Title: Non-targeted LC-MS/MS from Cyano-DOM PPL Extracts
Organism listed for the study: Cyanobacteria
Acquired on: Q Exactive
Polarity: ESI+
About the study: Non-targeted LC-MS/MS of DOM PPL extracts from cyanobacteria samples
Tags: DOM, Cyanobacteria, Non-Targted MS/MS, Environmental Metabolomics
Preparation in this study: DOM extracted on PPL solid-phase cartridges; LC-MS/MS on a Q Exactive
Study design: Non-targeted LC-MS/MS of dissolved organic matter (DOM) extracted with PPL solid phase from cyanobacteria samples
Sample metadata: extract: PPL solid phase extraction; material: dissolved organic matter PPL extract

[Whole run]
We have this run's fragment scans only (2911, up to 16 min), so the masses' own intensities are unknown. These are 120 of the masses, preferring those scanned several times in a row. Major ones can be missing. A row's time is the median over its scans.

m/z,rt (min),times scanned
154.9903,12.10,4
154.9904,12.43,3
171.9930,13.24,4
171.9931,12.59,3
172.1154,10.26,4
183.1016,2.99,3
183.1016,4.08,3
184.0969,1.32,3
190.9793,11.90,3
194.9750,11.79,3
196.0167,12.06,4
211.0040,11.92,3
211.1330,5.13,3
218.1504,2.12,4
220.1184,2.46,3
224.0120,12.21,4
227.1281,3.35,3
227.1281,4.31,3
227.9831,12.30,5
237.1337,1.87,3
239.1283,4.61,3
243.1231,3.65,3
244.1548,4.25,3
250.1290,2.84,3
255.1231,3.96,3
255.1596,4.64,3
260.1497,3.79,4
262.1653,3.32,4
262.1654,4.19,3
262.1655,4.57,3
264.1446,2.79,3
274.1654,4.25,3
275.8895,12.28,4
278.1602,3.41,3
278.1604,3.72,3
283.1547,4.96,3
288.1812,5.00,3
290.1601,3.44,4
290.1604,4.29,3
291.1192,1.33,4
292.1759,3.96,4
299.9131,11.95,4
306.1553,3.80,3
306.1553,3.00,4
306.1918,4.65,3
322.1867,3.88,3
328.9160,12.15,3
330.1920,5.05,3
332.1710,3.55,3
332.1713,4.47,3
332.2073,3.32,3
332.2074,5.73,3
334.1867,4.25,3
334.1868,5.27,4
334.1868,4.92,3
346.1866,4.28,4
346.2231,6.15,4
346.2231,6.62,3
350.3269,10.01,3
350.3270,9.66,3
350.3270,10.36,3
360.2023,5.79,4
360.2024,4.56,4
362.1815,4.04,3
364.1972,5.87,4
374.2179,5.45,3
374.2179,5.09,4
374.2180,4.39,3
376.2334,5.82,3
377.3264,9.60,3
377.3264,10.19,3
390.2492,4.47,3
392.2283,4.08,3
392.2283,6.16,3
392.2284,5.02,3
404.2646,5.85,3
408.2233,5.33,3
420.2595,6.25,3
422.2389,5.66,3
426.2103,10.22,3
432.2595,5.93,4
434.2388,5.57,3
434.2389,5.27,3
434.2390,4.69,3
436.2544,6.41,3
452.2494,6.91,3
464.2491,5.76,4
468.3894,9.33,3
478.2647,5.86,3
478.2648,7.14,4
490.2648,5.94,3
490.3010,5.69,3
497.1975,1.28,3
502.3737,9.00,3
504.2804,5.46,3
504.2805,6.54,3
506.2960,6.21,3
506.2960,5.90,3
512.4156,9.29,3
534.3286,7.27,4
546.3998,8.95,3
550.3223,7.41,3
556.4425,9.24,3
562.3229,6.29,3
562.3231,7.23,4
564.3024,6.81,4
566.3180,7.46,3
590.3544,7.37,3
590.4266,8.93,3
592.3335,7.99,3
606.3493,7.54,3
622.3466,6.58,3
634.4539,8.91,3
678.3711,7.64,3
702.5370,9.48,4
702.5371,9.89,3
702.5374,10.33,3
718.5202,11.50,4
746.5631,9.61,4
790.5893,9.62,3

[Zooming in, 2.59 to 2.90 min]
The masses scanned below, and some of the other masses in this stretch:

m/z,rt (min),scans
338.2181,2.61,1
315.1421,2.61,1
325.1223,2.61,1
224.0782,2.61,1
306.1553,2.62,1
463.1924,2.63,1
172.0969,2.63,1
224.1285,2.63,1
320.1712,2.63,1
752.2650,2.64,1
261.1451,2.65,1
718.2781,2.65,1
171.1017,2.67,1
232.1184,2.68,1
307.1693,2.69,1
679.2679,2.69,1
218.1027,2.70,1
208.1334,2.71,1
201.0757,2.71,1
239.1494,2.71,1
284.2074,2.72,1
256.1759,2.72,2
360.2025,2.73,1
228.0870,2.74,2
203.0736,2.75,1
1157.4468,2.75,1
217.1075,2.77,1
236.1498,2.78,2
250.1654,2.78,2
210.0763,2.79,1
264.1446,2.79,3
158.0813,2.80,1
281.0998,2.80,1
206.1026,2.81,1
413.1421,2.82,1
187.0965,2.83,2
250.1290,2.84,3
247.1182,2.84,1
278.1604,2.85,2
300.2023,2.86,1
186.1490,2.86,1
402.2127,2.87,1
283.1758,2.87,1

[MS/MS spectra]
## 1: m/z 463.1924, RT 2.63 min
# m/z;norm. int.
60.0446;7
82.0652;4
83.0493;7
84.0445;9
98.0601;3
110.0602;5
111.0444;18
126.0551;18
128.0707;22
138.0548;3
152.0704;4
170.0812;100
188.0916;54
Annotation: Ion formula probably C19H31N2O11+.
Fragment ions:
- 60.0446 = C2H6NO+
- 83.0493 = C5H7O+
- 84.0445 = C4H6NO+
- 110.0602 = C6H8NO+
- 111.0444 = C6H7O2+
- 126.0551 = C6H8NO2+
- 128.0707 = C6H10NO2+
- 170.0812 = C8H12NO3+
- 188.0916 = C8H14NO4+

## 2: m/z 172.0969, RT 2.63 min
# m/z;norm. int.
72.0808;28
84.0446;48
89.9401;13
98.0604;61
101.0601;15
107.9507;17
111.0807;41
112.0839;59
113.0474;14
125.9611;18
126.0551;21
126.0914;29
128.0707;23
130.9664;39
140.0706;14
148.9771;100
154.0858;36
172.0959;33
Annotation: Ion formula probably C8H14NO3+.
Fragment ions:
- 72.0808 = C4H10N+
- 84.0446 = C4H6NO+ (loss of C4H8O2)
- 98.0604 = C5H8NO+ (loss of C3H6O2)
- 101.0601 = C5H9O2+ (loss of C3H5NO)
- 111.0807 = C7H11O+ (loss of CH3NO2)
- 126.0551 = C6H8NO2+ (loss of C2H6O)
- 126.0914 = C7H12NO+ (loss of CH2O2)
- 128.0707 = C6H10NO2+ (loss of C2H4O)
- 140.0706 = C7H10NO2+ (loss of CH4O)
- 154.0858 = C8H12NO2+ (loss of H2O)
- 172.0959 = C8H14NO3+ precursor

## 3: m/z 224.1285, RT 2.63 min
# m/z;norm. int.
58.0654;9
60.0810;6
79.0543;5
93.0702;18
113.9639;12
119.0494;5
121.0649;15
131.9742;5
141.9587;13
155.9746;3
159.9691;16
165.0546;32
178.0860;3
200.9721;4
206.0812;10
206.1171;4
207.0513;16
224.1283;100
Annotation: Composition C12H18NO3+; not identified further.
Fragment ions:
- 58.0654 = C3H8N+
- 60.0810 = C3H10N+
- 79.0543 = C6H7+
- 93.0702 = C7H9+
- 119.0494 = C8H7O+
- 121.0649 = C8H9O+
- 165.0546 = C9H9O3+ (loss of C3H9N)
- 178.0860 = C10H12NO2+ (loss of C2H6O)
- 206.1171 = C12H16NO2+ (loss of H2O)
- 224.1283 = C12H18NO3+ precursor

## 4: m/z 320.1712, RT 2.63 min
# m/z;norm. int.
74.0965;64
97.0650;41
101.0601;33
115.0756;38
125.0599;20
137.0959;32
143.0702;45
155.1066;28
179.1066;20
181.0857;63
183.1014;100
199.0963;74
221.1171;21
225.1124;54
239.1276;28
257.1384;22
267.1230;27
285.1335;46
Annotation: Composition C14H26NO7+; not identified further.
Fragment ions:
- 97.0650 = C6H9O+
- 101.0601 = C5H9O2+
- 115.0756 = C6H11O2+
- 125.0599 = C7H9O2+
- 137.0959 = C9H13O+
- 143.0702 = C7H11O3+
- 155.1066 = C9H15O2+
- 179.1066 = C11H15O2+
- 183.1014 = C10H15O3+
- 199.0963 = C10H15O4+
- 221.1171 = C13H17O3+
- 225.1124 = C12H17O4+
- 239.1276 = C13H19O4+
- 257.1384 = C13H21O5+ (loss of CH5NO2)
- 267.1230 = C14H19O5+ (loss of 2 H2O + NH3)
- 285.1335 = C14H21O6+ (loss of H2O + NH3)

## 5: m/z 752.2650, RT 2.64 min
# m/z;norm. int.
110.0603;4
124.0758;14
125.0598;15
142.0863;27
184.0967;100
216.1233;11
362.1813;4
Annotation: Ranked ion formulas (unconfirmed): C31H46NO20+ 0.13.

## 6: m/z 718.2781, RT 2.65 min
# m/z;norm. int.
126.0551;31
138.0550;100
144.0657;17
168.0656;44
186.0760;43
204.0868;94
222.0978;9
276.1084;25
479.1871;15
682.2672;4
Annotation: C28H48NO20+; most likely C28H47NO20 as [M+H]+. No structure assigned.
Fragment ions:
- 126.0551 = C6H8NO2+
- 138.0550 = C7H8NO2+
- 144.0657 = C6H10NO3+
- 168.0656 = C8H10NO3+
- 186.0760 = C8H12NO4+
- 204.0868 = C8H14NO5+
- 222.0978 = C8H16NO6+
- 276.1084 = C11H18NO7+

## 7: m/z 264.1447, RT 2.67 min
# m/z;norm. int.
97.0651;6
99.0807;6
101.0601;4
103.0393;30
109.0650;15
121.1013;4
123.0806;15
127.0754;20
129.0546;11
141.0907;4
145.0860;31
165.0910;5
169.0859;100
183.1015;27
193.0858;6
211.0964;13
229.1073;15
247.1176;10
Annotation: Composition C11H22NO6+; not identified further.
Fragment ions:
- 97.0651 = C6H9O+
- 99.0807 = C6H11O+
- 101.0601 = C5H9O2+
- 103.0393 = C4H7O3+
- 109.0650 = C7H9O+
- 121.1013 = C9H13+
- 127.0754 = C7H11O2+
- 129.0546 = C6H9O3+
- 141.0907 = C8H13O2+
- 145.0860 = C7H13O3+
- 165.0910 = C10H13O2+
- 169.0859 = C9H13O3+
- 183.1015 = C10H15O3+
- 193.0858 = C11H13O3+
- 211.0964 = C11H15O4+ (loss of 2 H2O + NH3)
- 229.1073 = C11H17O5+ (loss of H2O + NH3)
- 247.1176 = C11H19O6+ (loss of NH3)

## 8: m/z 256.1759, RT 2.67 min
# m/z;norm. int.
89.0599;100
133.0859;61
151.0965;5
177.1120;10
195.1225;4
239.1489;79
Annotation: pentaethylene glycol, OCCOCCOCCOCCOCCO; C10H22O6, [M+NH4]+. No standard was run. Likely class: Organooxygen compounds.
Chance of each structure for C10H22O6 [M+NH4]+:
- 91% pentaethylene glycol, OCCOCCOCCOCCOCCO
- 9% not listed
Fragment ions:
- 89.0599 = C4H9O2+ (*CCOCCO)
- 133.0859 = C6H13O3+ (*CCOCCOCCO)
- 151.0965 = C6H15O4+ (*OCCOCCOCCO)
- 177.1120 = C8H17O4+ (*CCOCCOCCOCCO)
- 195.1225 = C8H19O5+ (*OCCOCCOCCOCCO)
- 239.1489 = C10H23O6+ (loss of NH3)

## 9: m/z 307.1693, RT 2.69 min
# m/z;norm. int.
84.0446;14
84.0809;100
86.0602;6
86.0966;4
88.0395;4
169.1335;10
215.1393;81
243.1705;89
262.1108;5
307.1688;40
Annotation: Ranked ion formulas (unconfirmed): C13H27N2O4S+ 0.74. The first would be C13H26N2O4S as [M+H]+. If C13H27N2O4S+: assigned ions: 262.1108 C11H20NO4S+, 243.1705 C12H23N2O3+, 215.1393 C10H19N2O3+, 169.1335 C9H17N2O+, 86.0602 C4H8NO+, 84.0809 C5H10N+, 84.0446 C4H6NO+.

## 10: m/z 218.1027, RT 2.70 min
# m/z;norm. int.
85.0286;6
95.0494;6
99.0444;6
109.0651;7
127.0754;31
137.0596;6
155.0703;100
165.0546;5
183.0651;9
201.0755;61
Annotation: C9H16NO5+; most likely C9H12O5 as [M+NH4]+. No structure assigned.
Fragment ions:
- 85.0286 = C4H5O2+
- 95.0494 = C6H7O+
- 99.0444 = C5H7O2+
- 109.0651 = C7H9O+
- 127.0754 = C7H11O2+ (loss of C2H5NO3)
- 137.0596 = C8H9O2+
- 155.0703 = C8H11O3+ (loss of CH5NO2)
- 165.0546 = C9H9O3+ (loss of 2 H2O + NH3)
- 183.0651 = C9H11O4+ (loss of H2O + NH3)
- 201.0755 = C9H13O5+ (loss of NH3)

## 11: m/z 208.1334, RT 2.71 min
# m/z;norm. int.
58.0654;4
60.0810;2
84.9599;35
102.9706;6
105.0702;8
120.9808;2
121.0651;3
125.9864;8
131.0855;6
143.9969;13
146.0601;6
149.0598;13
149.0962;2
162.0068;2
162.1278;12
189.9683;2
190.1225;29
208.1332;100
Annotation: Composition C12H18NO2+; not identified further. A better scan would help confirm this.
Fragment ions:
- 58.0654 = C3H8N+
- 60.0810 = C3H10N+
- 105.0702 = C8H9+
- 121.0651 = C8H9O+ (loss of C4H9NO)
- 131.0855 = C10H11+ (loss of C2H7NO2)
- 146.0601 = C9H8NO+
- 149.0598 = C9H9O2+ (loss of C3H9N)
- 149.0962 = C10H13O+ (loss of C2H5NO)
- 162.1278 = C11H16N+ (loss of CH2O2)
- 190.1225 = C12H16NO+ (loss of H2O)
- 208.1332 = C12H18NO2+ precursor

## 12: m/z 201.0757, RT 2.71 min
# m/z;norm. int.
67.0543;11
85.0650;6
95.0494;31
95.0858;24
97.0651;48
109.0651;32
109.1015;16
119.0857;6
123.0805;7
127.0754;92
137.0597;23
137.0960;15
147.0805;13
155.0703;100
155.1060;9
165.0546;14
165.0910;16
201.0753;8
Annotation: Comes out with scan 10, and together they fit one molecule, C9H12O5, as [M+NH4]+ there and [M+H]+ here. That would make the ion C9H13O5+.
Fragment ions:
- 67.0543 = C5H7+
- 85.0650 = C5H9O+
- 95.0494 = C6H7O+
- 95.0858 = C7H11+
- 97.0651 = C6H9O+
- 109.0651 = C7H9O+ (loss of C2H4O4)
- 127.0754 = C7H11O2+ (loss of C2H2O3)
- 137.0597 = C8H9O2+ (loss of CH2O2 + H2O)
- 155.0703 = C8H11O3+ (loss of CH2O2)
- 165.0546 = C9H9O3+ (loss of 2 H2O)
- 201.0753 = C9H13O5+ precursor

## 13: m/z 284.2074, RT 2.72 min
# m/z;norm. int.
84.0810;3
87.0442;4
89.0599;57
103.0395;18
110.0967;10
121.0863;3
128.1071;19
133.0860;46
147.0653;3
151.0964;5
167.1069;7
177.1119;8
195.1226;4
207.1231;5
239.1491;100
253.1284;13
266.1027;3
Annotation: Tentatively 3,6,9,12,15-Pentaoxaheptadecan-1-ol, CCOCCOCCOCCOCCOCCO (C12H26O6, [M+NH4]+). Likely class: Organooxygen compounds.
Chance of each structure for C12H26O6 [M+NH4]+:
- 51% 3,6,9,12,15-Pentaoxaheptadecan-1-ol, CCOCCOCCOCCOCCOCCO
- 49% not listed
Fragment ions:
- 87.0442 = C4H7O2+
- 89.0599 = C4H9O2+
- 103.0395 = C4H7O3+
- 133.0860 = C6H13O3+
- 151.0964 = C6H15O4+
- 167.1069 = C10H15O2+
- 207.1231 = C9H19O5+
- 239.1491 = C10H23O6+ (loss of C2H7N)

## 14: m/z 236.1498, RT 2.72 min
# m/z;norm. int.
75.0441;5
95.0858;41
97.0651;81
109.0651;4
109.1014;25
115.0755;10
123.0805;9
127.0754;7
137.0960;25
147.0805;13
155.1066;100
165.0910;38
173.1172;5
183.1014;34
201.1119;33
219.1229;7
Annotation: C10H22NO5+; most likely C10H18O5 as [M+NH4]+. No structure assigned.
Fragment ions:
- 75.0441 = C3H7O2+
- 95.0858 = C7H11+
- 97.0651 = C6H9O+
- 109.1014 = C8H13+
- 115.0755 = C6H11O2+
- 127.0754 = C7H11O2+
- 137.0960 = C9H13O+
- 147.0805 = C10H11O+
- 155.1066 = C9H15O2+
- 165.0910 = C10H13O2+
- 173.1172 = C9H17O3+ (loss of CH5NO2)
- 183.1014 = C10H15O3+ (loss of 2 H2O + NH3)
- 201.1119 = C10H17O4+ (loss of H2O + NH3)
- 219.1229 = C10H19O5+ (loss of NH3)

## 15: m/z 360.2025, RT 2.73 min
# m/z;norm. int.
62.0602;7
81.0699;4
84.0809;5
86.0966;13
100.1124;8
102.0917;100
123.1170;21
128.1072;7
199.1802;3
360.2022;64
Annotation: C17H30NO7+; most likely C17H29NO7 as [M+H]+. No structure assigned.
Chance of each structure for C17H29NO7 [M+H]+:
- 13% CC1(C)CC(OC(=O)CC(CC(=O)O)C(=O)O)CC(C)(C)N1CCO (in silico)
- 87% not listed
Fragment ions:
- 62.0602 = C2H8NO+
- 81.0699 = C6H9+
- 84.0809 = C5H10N+
- 86.0966 = C5H12N+
- 100.1124 = C6H14N+
- 102.0917 = C5H12NO+
- 123.1170 = C9H15+
- 128.1072 = C7H14NO+
- 360.2022 = C17H30NO7+ precursor

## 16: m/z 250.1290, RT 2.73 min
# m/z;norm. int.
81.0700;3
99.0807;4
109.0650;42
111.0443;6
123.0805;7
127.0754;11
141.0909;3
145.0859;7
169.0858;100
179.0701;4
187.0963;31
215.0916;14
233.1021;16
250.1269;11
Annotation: Composition C10H20NO6+; not identified further.
Fragment ions:
- 109.0650 = C7H9O+
- 111.0443 = C6H7O2+
- 127.0754 = C7H11O2+
- 145.0859 = C7H13O3+
- 169.0858 = C9H13O3+
- 179.0701 = C10H11O3+
- 187.0963 = C9H15O4+ (loss of CH5NO2)
- 215.0916 = C10H15O5+ (loss of H2O + NH3)
- 233.1021 = C10H17O6+ (loss of NH3)
- 250.1269 = C10H20NO6+ precursor

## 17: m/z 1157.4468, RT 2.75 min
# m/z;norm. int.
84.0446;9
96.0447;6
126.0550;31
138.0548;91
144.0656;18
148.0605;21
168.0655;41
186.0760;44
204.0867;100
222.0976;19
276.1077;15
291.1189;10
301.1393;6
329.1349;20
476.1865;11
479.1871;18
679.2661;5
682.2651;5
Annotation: Low-mass fragments fit 144.0656 C6H10NO3+, 84.0446 C4H6NO+.

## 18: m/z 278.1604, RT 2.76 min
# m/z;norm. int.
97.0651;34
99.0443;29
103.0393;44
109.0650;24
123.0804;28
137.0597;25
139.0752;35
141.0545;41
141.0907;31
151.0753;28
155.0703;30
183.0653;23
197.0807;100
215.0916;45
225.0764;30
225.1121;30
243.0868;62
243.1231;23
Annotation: Ion formula probably C12H24NO6+.
Fragment ions:
- 97.0651 = C6H9O+
- 99.0443 = C5H7O2+
- 103.0393 = C4H7O3+
- 109.0650 = C7H9O+
- 137.0597 = C8H9O2+
- 139.0752 = C8H11O2+
- 141.0545 = C7H9O3+
- 141.0907 = C8H13O2+
- 151.0753 = C9H11O2+
- 183.0653 = C9H11O4+
- 197.0807 = C10H13O4+
- 215.0916 = C10H15O5+
- 225.1121 = C12H17O4+ (loss of 2 H2O + NH3)
- 243.1231 = C12H19O5+ (loss of H2O + NH3)

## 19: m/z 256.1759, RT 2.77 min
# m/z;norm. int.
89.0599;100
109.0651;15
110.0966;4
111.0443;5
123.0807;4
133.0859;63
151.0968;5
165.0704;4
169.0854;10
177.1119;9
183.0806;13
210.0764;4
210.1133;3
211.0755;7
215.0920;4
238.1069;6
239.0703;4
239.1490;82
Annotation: Likely pentaethylene glycol, OCCOCCOCCOCCOCCO (C10H22O6, [M+NH4]+). Likely class: Organooxygen compounds.
Chance of each structure for C10H22O6 [M+NH4]+:
- 87% pentaethylene glycol, OCCOCCOCCOCCOCCO
- 13% not listed
Fragment ions:
- 89.0599 = C4H9O2+ (*CCOCCO)
- 109.0651 = C7H9O+
- 111.0443 = C6H7O2+
- 133.0859 = C6H13O3+ (*CCOCCOCCO)
- 151.0968 = C6H15O4+ (*OCCOCCOCCO)
- 177.1119 = C8H17O4+ (*CCOCCOCCOCCO)
- 239.1490 = C10H23O6+ (loss of NH3)

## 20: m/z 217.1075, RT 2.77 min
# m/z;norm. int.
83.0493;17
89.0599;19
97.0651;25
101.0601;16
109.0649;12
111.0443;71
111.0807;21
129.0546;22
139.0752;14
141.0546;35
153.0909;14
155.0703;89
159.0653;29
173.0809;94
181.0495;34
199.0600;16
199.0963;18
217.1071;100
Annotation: Ion formula probably C10H17O5+.
Fragment ions:
- 83.0493 = C5H7O+
- 89.0599 = C4H9O2+
- 97.0651 = C6H9O+
- 101.0601 = C5H9O2+
- 109.0649 = C7H9O+
- 111.0443 = C6H7O2+
- 111.0807 = C7H11O+
- 129.0546 = C6H9O3+ (loss of C4H8O2)
- 139.0752 = C8H11O2+ (loss of C2H6O3)
- 141.0546 = C7H9O3+ (loss of C3H8O2)
- 153.0909 = C9H13O2+ (loss of CH2O2 + H2O)
- 155.0703 = C8H11O3+ (loss of C2H6O2)
- 159.0653 = C7H11O4+ (loss of C3H6O)
- 173.0809 = C8H13O4+ (loss of C2H4O)
- 199.0963 = C10H15O4+ (loss of H2O)
- 217.1071 = C10H17O5+ precursor

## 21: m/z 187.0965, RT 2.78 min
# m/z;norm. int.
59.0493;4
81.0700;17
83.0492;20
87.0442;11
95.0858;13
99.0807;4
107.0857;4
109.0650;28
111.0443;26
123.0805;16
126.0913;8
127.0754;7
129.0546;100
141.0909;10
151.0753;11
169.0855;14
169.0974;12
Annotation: Composition C9H15O4+; not identified further.
Fragment ions:
- 59.0493 = C3H7O+
- 81.0700 = C6H9+
- 83.0492 = C5H7O+
- 87.0442 = C4H7O2+
- 95.0858 = C7H11+ (loss of C2H4O4)
- 107.0857 = C8H11+ (loss of CH4O4)
- 109.0650 = C7H9O+ (loss of C2H6O3)
- 111.0443 = C6H7O2+ (loss of C3H8O2)
- 127.0754 = C7H11O2+ (loss of C2H4O2)
- 129.0546 = C6H9O3+ (loss of C3H6O)
- 141.0909 = C8H13O2+ (loss of CH2O2)
- 151.0753 = C9H11O2+ (loss of 2 H2O)
- 169.0855 = C9H13O3+ (loss of H2O)

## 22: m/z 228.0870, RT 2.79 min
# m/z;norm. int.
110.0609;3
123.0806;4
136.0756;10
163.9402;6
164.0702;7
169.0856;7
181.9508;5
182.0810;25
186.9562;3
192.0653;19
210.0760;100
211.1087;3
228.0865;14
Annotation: C10H14NO5+; most likely C10H13NO5 as [M+H]+. No structure assigned.
Fragment ions:
- 136.0756 = C8H10NO+ (loss of C2H4O4)
- 164.0702 = C9H10NO2+ (loss of CH2O2 + H2O)
- 169.0856 = C9H13O3+ (loss of CHNO2)
- 182.0810 = C9H12NO3+ (loss of CH2O2)
- 192.0653 = C10H10NO3+ (loss of 2 H2O)
- 210.0760 = C10H12NO4+ (loss of H2O)
- 228.0865 = C10H14NO5+ precursor

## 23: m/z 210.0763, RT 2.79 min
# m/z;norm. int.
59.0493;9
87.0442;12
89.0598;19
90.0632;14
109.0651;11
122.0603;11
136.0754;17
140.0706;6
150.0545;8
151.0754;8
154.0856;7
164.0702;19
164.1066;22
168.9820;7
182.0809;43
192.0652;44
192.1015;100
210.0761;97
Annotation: Elutes with scan 22, and the two masses fit one molecule, C10H13NO5, as [M+H]+ there and [M+H-H2O]+ here. That would make the ion C10H12NO4+.
Fragment ions:
- 59.0493 = C3H7O+
- 87.0442 = C4H7O2+
- 89.0598 = C4H9O2+
- 109.0651 = C7H9O+
- 122.0603 = C7H8NO+ (loss of C3H4O3)
- 136.0754 = C8H10NO+ (loss of C2H2O3)
- 140.0706 = C7H10NO2+ (loss of C3H2O2)
- 150.0545 = C8H8NO2+ (loss of C2H4O2)
- 151.0754 = C9H11O2+ (loss of CHNO2)
- 154.0856 = C8H12NO2+ (loss of C2O2)
- 164.0702 = C9H10NO2+ (loss of CH2O2)
- 182.0809 = C9H12NO3+ (loss of CO)
- 192.0652 = C10H10NO3+ (loss of H2O)
- 210.0761 = C10H12NO4+ precursor

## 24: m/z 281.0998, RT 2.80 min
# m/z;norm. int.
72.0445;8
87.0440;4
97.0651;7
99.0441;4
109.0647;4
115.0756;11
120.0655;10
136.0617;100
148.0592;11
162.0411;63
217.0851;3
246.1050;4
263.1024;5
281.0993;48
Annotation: Tentatively 3-hydroxy-2-(7H-purin-6-ylcarbamoylamino)butanoic acid, CC(O)C(NC(=O)Nc1ncnc2nc[nH]c12)C(=O)O (C10H12N6O4, [M+H]+).
Chance of each structure for C10H12N6O4 [M+H]+:
- 61% 3-hydroxy-2-(7H-purin-6-ylcarbamoylamino)butanoic acid, CC(O)C(NC(=O)Nc1ncnc2nc[nH]c12)C(=O)O
- 39% not listed
Fragment ions:
- 72.0445 = C3H6NO+
- 87.0440 = C4H7O2+
- 97.0651 = C6H9O+
- 99.0441 = C5H7O2+
- 115.0756 = C6H11O2+
- 120.0655 = C4H10NO3+
- 162.0411 = C6H4N5O+
- 281.0993 = C10H13N6O4+ precursor

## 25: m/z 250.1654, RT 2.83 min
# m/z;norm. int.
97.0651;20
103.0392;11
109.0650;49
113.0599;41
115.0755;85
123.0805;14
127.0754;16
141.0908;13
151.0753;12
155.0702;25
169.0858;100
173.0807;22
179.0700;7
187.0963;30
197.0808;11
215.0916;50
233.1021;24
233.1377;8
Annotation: C11H24NO5+; most likely C11H20O5 as [M+NH4]+. No structure assigned.
Fragment ions:
- 97.0651 = C6H9O+
- 103.0392 = C4H7O3+
- 109.0650 = C7H9O+
- 113.0599 = C6H9O2+
- 115.0755 = C6H11O2+
- 127.0754 = C7H11O2+
- 141.0908 = C8H13O2+
- 151.0753 = C9H11O2+
- 155.0702 = C8H11O3+
- 169.0858 = C9H13O3+
- 173.0807 = C8H13O4+
- 187.0963 = C9H15O4+
- 233.1377 = C11H21O5+ (loss of NH3)

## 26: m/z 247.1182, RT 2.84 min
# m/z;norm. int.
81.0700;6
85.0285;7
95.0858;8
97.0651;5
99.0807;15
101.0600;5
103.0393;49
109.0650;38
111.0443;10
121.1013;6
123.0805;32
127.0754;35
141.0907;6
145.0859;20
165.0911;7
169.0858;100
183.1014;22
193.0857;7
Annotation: C11H19O6+; most likely C11H18O6 as [M+H]+. No structure assigned.
Fragment ions:
- 81.0700 = C6H9+
- 85.0285 = C4H5O2+
- 95.0858 = C7H11+
- 97.0651 = C6H9O+
- 99.0807 = C6H11O+
- 101.0600 = C5H9O2+
- 103.0393 = C4H7O3+
- 109.0650 = C7H9O+
- 111.0443 = C6H7O2+
- 121.1013 = C9H13+
- 127.0754 = C7H11O2+
- 141.0907 = C8H13O2+
- 145.0859 = C7H13O3+
- 165.0911 = C10H13O2+
- 169.0858 = C9H13O3+ (loss of C2H6O3)
- 183.1014 = C10H15O3+ (loss of CH2O2 + H2O)
- 193.0857 = C11H13O3+ (loss of 3 H2O)

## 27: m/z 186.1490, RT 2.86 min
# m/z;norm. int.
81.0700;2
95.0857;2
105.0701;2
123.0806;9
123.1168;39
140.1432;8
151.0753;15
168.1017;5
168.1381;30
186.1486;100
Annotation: C10H20NO2+; most likely C10H19NO2 as [M+H]+. No structure assigned.
Fragment ions:
- 81.0700 = C6H9+
- 105.0701 = C8H9+
- 123.1168 = C9H15+ (loss of CH5NO2)
- 140.1432 = C9H18N+ (loss of CH2O2)
- 168.1381 = C10H18NO+ (loss of H2O)
- 186.1486 = C10H20NO2+ precursor

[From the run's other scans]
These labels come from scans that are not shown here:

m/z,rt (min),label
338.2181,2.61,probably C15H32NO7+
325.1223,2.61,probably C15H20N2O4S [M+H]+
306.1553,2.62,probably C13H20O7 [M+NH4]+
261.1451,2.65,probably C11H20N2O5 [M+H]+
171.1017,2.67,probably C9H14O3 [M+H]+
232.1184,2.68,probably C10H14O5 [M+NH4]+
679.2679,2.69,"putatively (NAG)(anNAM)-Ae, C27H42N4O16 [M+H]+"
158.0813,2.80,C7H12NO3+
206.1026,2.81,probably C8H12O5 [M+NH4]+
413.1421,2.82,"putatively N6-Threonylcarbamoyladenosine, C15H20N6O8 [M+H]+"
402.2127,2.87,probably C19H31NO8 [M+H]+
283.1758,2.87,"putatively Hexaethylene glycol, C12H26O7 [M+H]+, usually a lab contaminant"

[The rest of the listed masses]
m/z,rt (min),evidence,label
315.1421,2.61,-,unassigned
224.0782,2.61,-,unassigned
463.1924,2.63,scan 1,tentatively C19H31N2O11+
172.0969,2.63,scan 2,tentatively C8H14NO3+
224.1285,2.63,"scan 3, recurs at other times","C12H18NO3+ (perhaps background, or a peak's tail)"
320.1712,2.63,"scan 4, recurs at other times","C14H26NO7+ (perhaps background, or a peak's tail)"
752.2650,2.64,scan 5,unassigned
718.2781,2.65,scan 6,probably C28H47NO20 [M+H]+
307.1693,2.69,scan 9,unassigned
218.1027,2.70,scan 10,probably C9H12O5 [M+NH4]+
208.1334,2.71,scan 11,probably C12H18NO2+
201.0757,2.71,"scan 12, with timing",probably [M+H]+ of the molecule that gives 218.1027 (C9H12O5)
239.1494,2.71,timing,"probably [M+H]+ of the molecule that gives 256.1759 (pentaethylene glycol), usually a lab contaminant"
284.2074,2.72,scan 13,"tentatively 3,6,9,12,15-Pentaoxaheptadecan-1-ol, C12H26O6 [M+NH4]+, usually a lab contaminant"
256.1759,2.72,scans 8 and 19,"pentaethylene glycol, C10H22O6 [M+NH4]+, usually a lab contaminant"
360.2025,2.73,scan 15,probably C17H29NO7 [M+H]+
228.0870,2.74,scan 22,probably C10H13NO5 [M+H]+
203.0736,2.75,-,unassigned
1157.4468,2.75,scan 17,unassigned
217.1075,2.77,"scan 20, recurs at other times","tentatively C10H17O5+ (perhaps background, or a peak's tail)"
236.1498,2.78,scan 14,probably C10H18O5 [M+NH4]+
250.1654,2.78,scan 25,probably C11H20O5 [M+NH4]+
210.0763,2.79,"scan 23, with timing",probably [M+H-H2O]+ of the molecule that gives 228.0870 (C10H13NO5)
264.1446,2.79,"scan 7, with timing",probably [M+NH4]+ of the molecule that gives 247.1182 (C11H18O6)
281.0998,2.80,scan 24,"tentatively 3-hydroxy-2-(7H-purin-6-ylcarbamoylamino)butanoic acid, C10H12N6O4 [M+H]+"
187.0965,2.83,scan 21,C9H15O4+
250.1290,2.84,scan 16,C10H20NO6+
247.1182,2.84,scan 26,probably C11H18O6 [M+H]+
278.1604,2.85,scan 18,tentatively C12H24NO6+
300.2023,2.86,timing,"probably [M+NH4]+ of the molecule that gives 283.1758 (putatively Hexaethylene glycol), usually a lab contaminant"
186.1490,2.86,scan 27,probably C10H19NO2 [M+H]+

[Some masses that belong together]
- At 2.70 min, 2 masses probably come from one molecule, C9H12O5: 218.1027 [M+NH4]+ and 201.0757 [M+H]+.
- At 2.72 min, 2 masses probably come from one molecule, pentaethylene glycol (C10H22O6), usually a lab contaminant: 256.1759 [M+NH4]+ and 239.1494 [M+H]+.
- At 2.74 min, 2 masses probably come from one molecule, C10H13NO5: 228.0870 [M+H]+ and 210.0763 [M+H-H2O]+.
- At 2.84 min, 2 masses probably come from one molecule, C11H18O6: 247.1182 [M+H]+ and 264.1446 [M+NH4]+.
- At 2.87 min, 2 masses probably come from one molecule, putatively Hexaethylene glycol (C12H26O7), usually a lab contaminant: 283.1758 [M+H]+ and 300.2023 [M+NH4]+.